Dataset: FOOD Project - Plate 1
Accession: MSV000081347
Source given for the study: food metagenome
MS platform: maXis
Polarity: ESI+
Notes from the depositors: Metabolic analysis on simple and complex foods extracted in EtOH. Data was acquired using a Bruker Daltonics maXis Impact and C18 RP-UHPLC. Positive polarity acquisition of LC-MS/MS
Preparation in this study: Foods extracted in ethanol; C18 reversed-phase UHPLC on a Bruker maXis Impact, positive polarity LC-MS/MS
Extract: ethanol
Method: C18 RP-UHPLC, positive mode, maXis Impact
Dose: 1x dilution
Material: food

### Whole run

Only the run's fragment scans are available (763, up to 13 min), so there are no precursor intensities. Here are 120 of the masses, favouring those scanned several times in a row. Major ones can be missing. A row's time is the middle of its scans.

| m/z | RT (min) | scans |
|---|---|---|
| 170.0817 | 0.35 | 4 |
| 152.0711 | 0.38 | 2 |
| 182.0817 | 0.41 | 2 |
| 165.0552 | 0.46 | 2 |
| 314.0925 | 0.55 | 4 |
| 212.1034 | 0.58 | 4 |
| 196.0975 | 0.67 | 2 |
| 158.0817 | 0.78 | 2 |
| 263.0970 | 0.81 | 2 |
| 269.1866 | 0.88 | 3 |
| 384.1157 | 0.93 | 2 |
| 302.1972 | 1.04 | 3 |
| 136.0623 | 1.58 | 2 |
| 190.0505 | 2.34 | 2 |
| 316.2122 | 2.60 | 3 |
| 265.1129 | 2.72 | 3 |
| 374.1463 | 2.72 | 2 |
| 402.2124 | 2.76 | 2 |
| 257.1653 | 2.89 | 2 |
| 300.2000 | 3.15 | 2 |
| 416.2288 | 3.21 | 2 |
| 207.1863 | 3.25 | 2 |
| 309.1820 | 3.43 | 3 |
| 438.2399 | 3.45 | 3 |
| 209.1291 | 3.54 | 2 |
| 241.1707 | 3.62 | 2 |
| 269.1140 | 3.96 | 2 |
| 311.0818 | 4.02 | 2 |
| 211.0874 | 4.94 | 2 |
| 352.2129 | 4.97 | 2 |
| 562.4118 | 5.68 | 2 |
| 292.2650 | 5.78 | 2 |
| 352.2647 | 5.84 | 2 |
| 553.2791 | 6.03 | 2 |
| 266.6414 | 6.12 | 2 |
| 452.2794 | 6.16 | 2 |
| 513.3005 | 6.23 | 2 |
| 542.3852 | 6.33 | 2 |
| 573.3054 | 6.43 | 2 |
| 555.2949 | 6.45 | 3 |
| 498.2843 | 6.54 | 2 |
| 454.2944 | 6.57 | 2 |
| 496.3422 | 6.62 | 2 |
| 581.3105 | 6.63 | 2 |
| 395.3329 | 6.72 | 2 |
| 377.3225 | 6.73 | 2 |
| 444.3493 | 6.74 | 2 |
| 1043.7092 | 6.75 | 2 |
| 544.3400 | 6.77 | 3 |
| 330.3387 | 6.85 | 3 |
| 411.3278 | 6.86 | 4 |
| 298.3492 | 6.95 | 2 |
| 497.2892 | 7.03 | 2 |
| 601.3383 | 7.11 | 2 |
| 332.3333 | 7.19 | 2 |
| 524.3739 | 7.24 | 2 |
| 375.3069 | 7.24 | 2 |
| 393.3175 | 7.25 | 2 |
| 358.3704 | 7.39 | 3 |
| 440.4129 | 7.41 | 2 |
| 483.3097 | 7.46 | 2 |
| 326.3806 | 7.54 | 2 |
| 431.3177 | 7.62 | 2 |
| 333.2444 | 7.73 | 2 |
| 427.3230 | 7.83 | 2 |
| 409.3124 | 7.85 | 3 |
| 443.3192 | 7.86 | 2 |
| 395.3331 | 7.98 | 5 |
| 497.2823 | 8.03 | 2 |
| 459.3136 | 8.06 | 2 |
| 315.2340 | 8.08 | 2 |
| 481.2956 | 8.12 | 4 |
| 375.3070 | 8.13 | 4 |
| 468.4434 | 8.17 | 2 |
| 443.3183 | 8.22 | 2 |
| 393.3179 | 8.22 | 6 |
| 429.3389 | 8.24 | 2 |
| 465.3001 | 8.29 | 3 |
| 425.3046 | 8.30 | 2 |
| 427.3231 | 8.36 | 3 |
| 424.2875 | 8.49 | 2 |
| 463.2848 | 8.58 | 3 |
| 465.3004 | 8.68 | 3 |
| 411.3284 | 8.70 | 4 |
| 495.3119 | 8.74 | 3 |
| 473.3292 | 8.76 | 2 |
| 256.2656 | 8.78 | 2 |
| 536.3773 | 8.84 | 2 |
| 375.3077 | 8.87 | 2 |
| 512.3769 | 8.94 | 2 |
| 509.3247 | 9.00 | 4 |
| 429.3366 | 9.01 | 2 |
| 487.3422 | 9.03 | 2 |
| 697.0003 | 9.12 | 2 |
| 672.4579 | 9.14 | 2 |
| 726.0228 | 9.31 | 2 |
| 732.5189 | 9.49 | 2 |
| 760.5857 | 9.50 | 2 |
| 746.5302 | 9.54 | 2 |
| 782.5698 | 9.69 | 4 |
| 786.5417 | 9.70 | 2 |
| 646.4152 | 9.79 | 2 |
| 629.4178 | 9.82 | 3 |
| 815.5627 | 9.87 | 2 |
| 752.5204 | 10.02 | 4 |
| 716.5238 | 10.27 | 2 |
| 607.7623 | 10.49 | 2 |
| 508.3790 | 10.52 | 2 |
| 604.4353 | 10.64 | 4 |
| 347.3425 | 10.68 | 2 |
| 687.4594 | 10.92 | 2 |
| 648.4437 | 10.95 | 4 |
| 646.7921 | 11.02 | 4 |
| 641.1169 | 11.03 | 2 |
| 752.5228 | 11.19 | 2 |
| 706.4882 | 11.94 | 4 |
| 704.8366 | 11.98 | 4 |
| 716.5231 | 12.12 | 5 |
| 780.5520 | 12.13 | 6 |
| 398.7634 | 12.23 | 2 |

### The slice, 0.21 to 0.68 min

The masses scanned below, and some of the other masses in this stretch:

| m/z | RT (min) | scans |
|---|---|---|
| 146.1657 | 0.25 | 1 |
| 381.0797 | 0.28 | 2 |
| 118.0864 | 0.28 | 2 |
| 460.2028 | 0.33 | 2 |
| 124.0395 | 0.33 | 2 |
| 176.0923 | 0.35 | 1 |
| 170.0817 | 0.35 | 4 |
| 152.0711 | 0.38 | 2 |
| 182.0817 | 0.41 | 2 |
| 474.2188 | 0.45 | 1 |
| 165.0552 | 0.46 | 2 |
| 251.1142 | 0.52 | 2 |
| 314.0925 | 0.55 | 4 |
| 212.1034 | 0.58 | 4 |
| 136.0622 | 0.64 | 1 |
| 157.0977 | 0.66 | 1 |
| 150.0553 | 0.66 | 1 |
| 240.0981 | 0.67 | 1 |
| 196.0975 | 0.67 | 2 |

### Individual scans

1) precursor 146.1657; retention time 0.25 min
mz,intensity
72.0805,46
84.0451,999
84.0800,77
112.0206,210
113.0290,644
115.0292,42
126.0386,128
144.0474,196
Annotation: Tentative composition C7H20N3+. This spectrum alone may not be enough to confirm it. Some main peaks are unassigned, so the spectrum may be mixed.

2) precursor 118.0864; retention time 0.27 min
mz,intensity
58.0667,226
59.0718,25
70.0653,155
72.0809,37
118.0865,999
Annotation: Ion formula C5H12NO2+; adduct and structure open.

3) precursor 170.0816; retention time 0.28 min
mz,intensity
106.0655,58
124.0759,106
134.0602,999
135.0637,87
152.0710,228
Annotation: Level 2: pyridoxine | C8H11NO3 | [M+H]+ | Cc1ncc(CO)c(CO)c1O.
Annotated peaks:
106.0655 C7H8N+ (loss of CH2O2 + H2O)
124.0759 C7H10NO+ (loss of CH2O2)
134.0602 C8H8NO+ (loss of 2 H2O)
152.0710 C8H10NO2+ (loss of H2O)

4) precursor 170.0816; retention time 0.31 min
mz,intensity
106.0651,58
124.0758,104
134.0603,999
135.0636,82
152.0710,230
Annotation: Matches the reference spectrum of pyridoxine. Formula C8H11NO3, ion [M+H]+, structure Cc1ncc(CO)c(CO)c1O.
Annotated peaks:
106.0651 C7H8N+ (loss of CH2O2 + H2O)
124.0758 C7H10NO+ (loss of CH2O2)
134.0603 C8H8NO+ (loss of 2 H2O)
152.0710 C8H10NO2+ (loss of H2O)

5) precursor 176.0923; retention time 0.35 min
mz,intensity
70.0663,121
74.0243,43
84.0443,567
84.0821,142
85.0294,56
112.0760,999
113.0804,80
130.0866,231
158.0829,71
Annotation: Level 3: C7H13NO4 | [M+H]+ | CCNC(CCC(=O)O)C(=O)O or isomer.
Annotated peaks:
84.0443 C4H6NO+ (loss of C3H8O3)
85.0294 C4H5O2+ (loss of C3H9NO2)
112.0760 C6H10NO+ (loss of CH2O2 + H2O)
130.0866 C6H12NO2+ (loss of CH2O2)

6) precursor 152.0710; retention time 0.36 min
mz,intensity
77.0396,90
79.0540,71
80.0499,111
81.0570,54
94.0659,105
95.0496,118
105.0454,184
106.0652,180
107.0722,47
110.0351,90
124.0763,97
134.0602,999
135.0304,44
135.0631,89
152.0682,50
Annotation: Elutes with scan 3, and together they fit one molecule, C8H11NO3, as [M+H]+ there and [M+H-H2O]+ here. The ion is then C8H10NO2+.
Annotated peaks:
77.0396 C6H5+ (loss of C2H5NO2)
79.0540 C6H7+ (loss of C2H3NO2)
80.0499 C5H6N+ (loss of C3H4O2)
94.0659 C6H8N+ (loss of C2H2O2)
95.0496 C6H7O+ (loss of C2H3NO)
106.0652 C7H8N+ (loss of CH2O2)
124.0763 C7H10NO+ (loss of CO)
134.0602 C8H8NO+ (loss of H2O)

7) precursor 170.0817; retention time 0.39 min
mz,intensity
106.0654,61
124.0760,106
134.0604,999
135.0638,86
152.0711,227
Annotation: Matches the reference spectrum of pyridoxine. Formula C8H11NO3, ion [M+H]+, structure c1(CO)cnc(C)c(O)c1CO.
Annotated peaks:
106.0654 C7H8N+ (loss of CH2O2 + H2O)
124.0760 C7H10NO+ (loss of CH2O2)
134.0604 C8H8NO+ (loss of 2 H2O)
152.0711 C8H10NO2+ (loss of H2O)

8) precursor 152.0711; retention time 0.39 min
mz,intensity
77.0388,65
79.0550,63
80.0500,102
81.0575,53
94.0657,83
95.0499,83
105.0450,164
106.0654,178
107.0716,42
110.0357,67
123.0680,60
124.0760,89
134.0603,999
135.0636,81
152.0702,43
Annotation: Appears at about the same time as scan 3, and the two masses fit one molecule, C8H11NO3, as [M+H]+ there and [M+H-H2O]+ here. The ion is then C8H10NO2+.
Annotated peaks:
77.0388 C6H5+ (loss of C2H5NO2)
79.0550 C6H7+ (loss of C2H3NO2)
80.0500 C5H6N+ (loss of C3H4O2)
94.0657 C6H8N+ (loss of C2H2O2)
95.0499 C6H7O+ (loss of C2H3NO)
106.0654 C7H8N+ (loss of CH2O2)
124.0760 C7H10NO+ (loss of CO)
134.0603 C8H8NO+ (loss of H2O)
152.0702 C8H10NO2+ (precursor)

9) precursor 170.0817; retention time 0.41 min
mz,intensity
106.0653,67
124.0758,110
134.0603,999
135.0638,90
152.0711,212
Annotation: [M+H]+, C8H11NO3, Cc1ncc(CO)c(CO)c1O, pyridoxine [level 2]. Compound class: Organoheterocyclic compounds > Pyridines and derivatives.
Annotated peaks:
106.0653 C7H8N+ (loss of CH2O2 + H2O)
124.0758 C7H10NO+ (loss of CH2O2)
134.0603 C8H8NO+ (loss of 2 H2O)
152.0711 C8H10NO2+ (loss of H2O)

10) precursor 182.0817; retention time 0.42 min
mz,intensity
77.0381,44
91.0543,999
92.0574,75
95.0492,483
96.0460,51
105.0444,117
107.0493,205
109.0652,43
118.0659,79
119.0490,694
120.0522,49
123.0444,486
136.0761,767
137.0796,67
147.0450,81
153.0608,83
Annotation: Level 2: Tyrosine | C9H11NO3 | [M+H]+ | NC(Cc1ccc(O)cc1)C(=O)O. Compound class: Organic acids and derivatives / Carboxylic acids and derivatives.
Annotated peaks:
77.0381 C6H5+ phenyl
91.0543 C7H7+ benzyl/tropylium
95.0492 C6H7O+ (piece *c1ccc(O)cc1)
107.0493 C7H7O+ hydroxybenzyl
109.0652 C7H9O+ (piece *Cc1ccc(O)cc1)
118.0659 C8H8N+ (loss of CH2O2 + H2O)
119.0490 C8H7O+ (loss of CH5NO2)
123.0444 C7H7O2+ (loss of C2H5NO)
136.0761 C8H10NO+ tyrosine immonium
147.0450 C9H7O2+ (loss of H2O + NH3)

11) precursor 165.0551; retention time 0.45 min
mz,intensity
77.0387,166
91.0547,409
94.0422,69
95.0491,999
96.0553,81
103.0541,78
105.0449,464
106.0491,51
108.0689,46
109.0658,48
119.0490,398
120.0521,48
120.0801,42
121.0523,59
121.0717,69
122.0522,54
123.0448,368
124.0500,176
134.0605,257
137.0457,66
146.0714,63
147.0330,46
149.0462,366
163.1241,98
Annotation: Appears at about the same time as scan 10, and the two masses fit one molecule, C9H11NO3, as [M+H]+ there and [M+H-NH3]+ here. The ion is then C9H9O3+.
Annotated peaks:
77.0387 C6H5+ (loss of C3H4O3)
91.0547 C7H7+ (loss of C2H2O3)
95.0491 C6H7O+ (loss of C3H2O2)
103.0541 C8H7+ (loss of CH2O3)
109.0658 C7H9O+ (loss of C2O2)
119.0490 C8H7O+ (loss of CH2O2)
123.0448 C7H7O2+ (loss of C2H2O)

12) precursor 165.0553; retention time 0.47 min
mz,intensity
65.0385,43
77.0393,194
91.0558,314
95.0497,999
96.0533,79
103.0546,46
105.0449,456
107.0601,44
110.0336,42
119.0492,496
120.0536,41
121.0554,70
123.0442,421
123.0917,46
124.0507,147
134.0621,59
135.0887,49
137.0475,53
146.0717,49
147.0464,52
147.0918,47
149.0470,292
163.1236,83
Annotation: Elutes with scan 10, and together they fit one molecule, C9H11NO3, as [M+H]+ there and [M+H-NH3]+ here. That would make the ion C9H9O3+.
Annotated peaks:
65.0385 C5H5+
77.0393 C6H5+ (loss of C3H4O3)
95.0497 C6H7O+ (loss of C3H2O2)
103.0546 C8H7+ (loss of CH2O3)
119.0492 C8H7O+ (loss of CH2O2)
123.0442 C7H7O2+ (loss of C2H2O)

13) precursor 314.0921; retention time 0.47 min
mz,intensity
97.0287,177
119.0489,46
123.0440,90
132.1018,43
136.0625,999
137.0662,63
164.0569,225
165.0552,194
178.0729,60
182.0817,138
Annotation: C11H15N5O4S, [M+H]+: 5'-Deoxy-5'-(methylsulfinyl)adenosine or an isomer (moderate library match). CS(=O)CC1OC(n2cnc3c(N)ncnc32)C(O)C1O. Class: Nucleosides, nucleotides, and analogues / 5'-deoxyribonucleosides.
Annotated peaks:
97.0287 C5H5O2+
136.0625 C5H6N5+
164.0569 C6H6N5O+
178.0729 C7H8N5O+

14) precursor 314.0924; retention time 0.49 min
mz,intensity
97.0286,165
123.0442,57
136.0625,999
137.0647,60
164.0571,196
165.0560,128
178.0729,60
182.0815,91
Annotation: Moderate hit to 5'-Deoxy-5'-(methylsulfinyl)adenosine, CS(=O)CC1OC(n2cnc3c(N)ncnc32)C(O)C1O; C11H15N5O4S as [M+H]+. The formula is firmer than the structure. Compound class: Nucleosides, nucleotides, and analogues / 5'-deoxyribonucleosides.
Annotated peaks:
97.0286 C5H5O2+
136.0625 C5H6N5+
164.0571 C6H6N5O+
178.0729 C7H8N5O+

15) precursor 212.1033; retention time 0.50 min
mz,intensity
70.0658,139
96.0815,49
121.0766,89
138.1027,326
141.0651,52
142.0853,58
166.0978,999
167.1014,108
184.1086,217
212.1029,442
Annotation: Likely formula C9H13N3O3 ([M+H]+, ion C9H14N3O3+). Class: Carboxylic acids and derivatives.
Annotated peaks:
70.0658 C4H8N+
96.0815 C6H10N+
121.0766 C7H9N2+ (loss of C2H5NO3)
138.1027 C7H12N3+ (loss of C2H2O3)
166.0978 C8H12N3O+ (loss of CH2O2)
184.1086 C8H14N3O2+ (loss of CO)
212.1029 C9H14N3O3+ (precursor)

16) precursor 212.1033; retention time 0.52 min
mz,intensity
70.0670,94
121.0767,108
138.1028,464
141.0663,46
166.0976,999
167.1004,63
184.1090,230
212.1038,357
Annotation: Likely formula C9H13N3O3 ([M+H]+, ion C9H14N3O3+).
Annotated peaks:
121.0767 C7H9N2+ (loss of C2H5NO3)
138.1028 C7H12N3+ (loss of C2H2O3)
141.0663 C6H9N2O2+ (loss of C3H5NO)
166.0976 C8H12N3O+ (loss of CH2O2)
184.1090 C8H14N3O2+ (loss of CO)
212.1038 C9H14N3O3+ (precursor)

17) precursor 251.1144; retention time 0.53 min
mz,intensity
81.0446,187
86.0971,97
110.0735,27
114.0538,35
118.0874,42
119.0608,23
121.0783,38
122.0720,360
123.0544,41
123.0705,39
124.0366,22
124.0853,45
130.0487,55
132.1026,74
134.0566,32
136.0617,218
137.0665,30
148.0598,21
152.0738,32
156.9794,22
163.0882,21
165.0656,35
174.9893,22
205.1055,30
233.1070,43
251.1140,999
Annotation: Mass differences fit C5H7NO3 to 122.0720. By mass alone: 132.1026 C6H14NO2+, 119.0608 C7H7N2+, 118.0874 C5H12NO2+, 86.0971 C5H12N+, 81.0446 C4H5N2+.

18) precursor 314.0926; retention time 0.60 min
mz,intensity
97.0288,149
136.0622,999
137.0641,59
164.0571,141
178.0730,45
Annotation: 5'-Deoxy-5'-(methylsulfinyl)adenosine, C11H15N5O4S, [M+H]+, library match (level 2). SMILES CS(=O)CC1OC(n2cnc3c(N)ncnc32)C(O)C1O.
Annotated peaks:
97.0288 C5H5O2+
136.0622 C5H6N5+ protonated adenine
164.0571 C6H6N5O+
178.0730 C7H8N5O+

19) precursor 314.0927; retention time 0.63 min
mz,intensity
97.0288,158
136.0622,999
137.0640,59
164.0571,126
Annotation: C11H15N5O4S, seen as [M+H]+. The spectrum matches 5'-Deoxy-5'-(methylsulfinyl)adenosine, c12ncnc(N)c1ncn2C1OC(CS(C)=O)C(O)C1O (MSI level 2). Class: Nucleosides, nucleotides, and analogues > 5'-deoxyribonucleosides.
Annotated peaks:
97.0288 C5H5O2+
136.0622 C5H6N5+ protonated adenine
164.0571 C6H6N5O+

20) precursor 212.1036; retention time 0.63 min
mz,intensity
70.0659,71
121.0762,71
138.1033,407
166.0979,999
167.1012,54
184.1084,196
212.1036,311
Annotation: Likely formula C9H13N3O3 ([M+H]+, ion C9H14N3O3+). Class: Carboxylic acids and derivatives.
Annotated peaks:
70.0659 C4H8N+
121.0762 C7H9N2+ (loss of C2H5NO3)
138.1033 C7H12N3+ (loss of C2H2O3)
166.0979 C8H12N3O+ (loss of CH2O2)
184.1084 C8H14N3O2+ (loss of CO)
212.1036 C9H14N3O3+ (precursor)

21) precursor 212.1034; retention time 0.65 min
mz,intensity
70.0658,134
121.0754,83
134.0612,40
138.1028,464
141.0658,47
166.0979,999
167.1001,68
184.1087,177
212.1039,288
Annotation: Likely formula C9H13N3O3 ([M+H]+, ion C9H14N3O3+). Class: Carboxylic acids and derivatives.
Annotated peaks:
70.0658 C4H8N+
121.0754 C7H9N2+ (loss of C2H5NO3)
134.0612 C8H8NO+ (loss of CH6N2O2)
138.1028 C7H12N3+ (loss of C2H2O3)
141.0658 C6H9N2O2+ (loss of C3H5NO)
166.0979 C8H12N3O+ (loss of CH2O2)
184.1087 C8H14N3O2+ (loss of CO)
212.1039 C9H14N3O3+ (precursor)

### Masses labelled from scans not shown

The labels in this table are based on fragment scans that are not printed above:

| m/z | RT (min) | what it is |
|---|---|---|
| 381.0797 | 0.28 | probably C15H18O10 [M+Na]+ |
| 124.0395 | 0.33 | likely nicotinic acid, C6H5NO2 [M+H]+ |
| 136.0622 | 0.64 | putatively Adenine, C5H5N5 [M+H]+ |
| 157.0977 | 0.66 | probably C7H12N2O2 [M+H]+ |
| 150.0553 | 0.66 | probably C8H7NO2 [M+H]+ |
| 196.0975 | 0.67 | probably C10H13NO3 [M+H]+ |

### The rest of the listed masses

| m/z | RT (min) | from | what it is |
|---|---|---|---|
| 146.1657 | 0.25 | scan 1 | tentatively C7H20N3+ (the spectrum may be mixed) |
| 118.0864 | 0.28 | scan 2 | probably C5H12NO2+ |
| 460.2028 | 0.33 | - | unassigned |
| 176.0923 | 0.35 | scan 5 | tentatively CCNC(CCC(=O)O)C(=O)O or an isomer, C7H13NO4 [M+H]+ |
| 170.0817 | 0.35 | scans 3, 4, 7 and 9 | putatively pyridoxine, C8H11NO3 [M+H]+ |
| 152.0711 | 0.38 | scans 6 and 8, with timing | probably [M+H-H2O]+ of the molecule that gives 170.0817 (putatively pyridoxine) |
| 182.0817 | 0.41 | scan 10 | putatively Tyrosine, C9H11NO3 [M+H]+ |
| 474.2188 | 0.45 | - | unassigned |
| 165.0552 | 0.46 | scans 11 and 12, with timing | probably [M+H-NH3]+ of the molecule that gives 182.0817 (putatively Tyrosine) |
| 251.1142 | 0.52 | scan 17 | unassigned |
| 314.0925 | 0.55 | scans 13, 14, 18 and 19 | putatively 5'-Deoxy-5'-(methylsulfinyl)adenosine, C11H15N5O4S [M+H]+ |
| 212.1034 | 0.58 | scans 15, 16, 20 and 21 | probably C9H13N3O3 [M+H]+ |
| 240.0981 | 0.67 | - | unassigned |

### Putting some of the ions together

- At 0.35 min, 2 masses probably come from one molecule, putatively pyridoxine (C8H11NO3): 170.0817 [M+H]+ and 152.0711 [M+H-H2O]+.
- At 0.41 min, 2 masses probably come from one molecule, putatively Tyrosine (C9H11NO3): 182.0817 [M+H]+ and 165.0552 [M+H-NH3]+.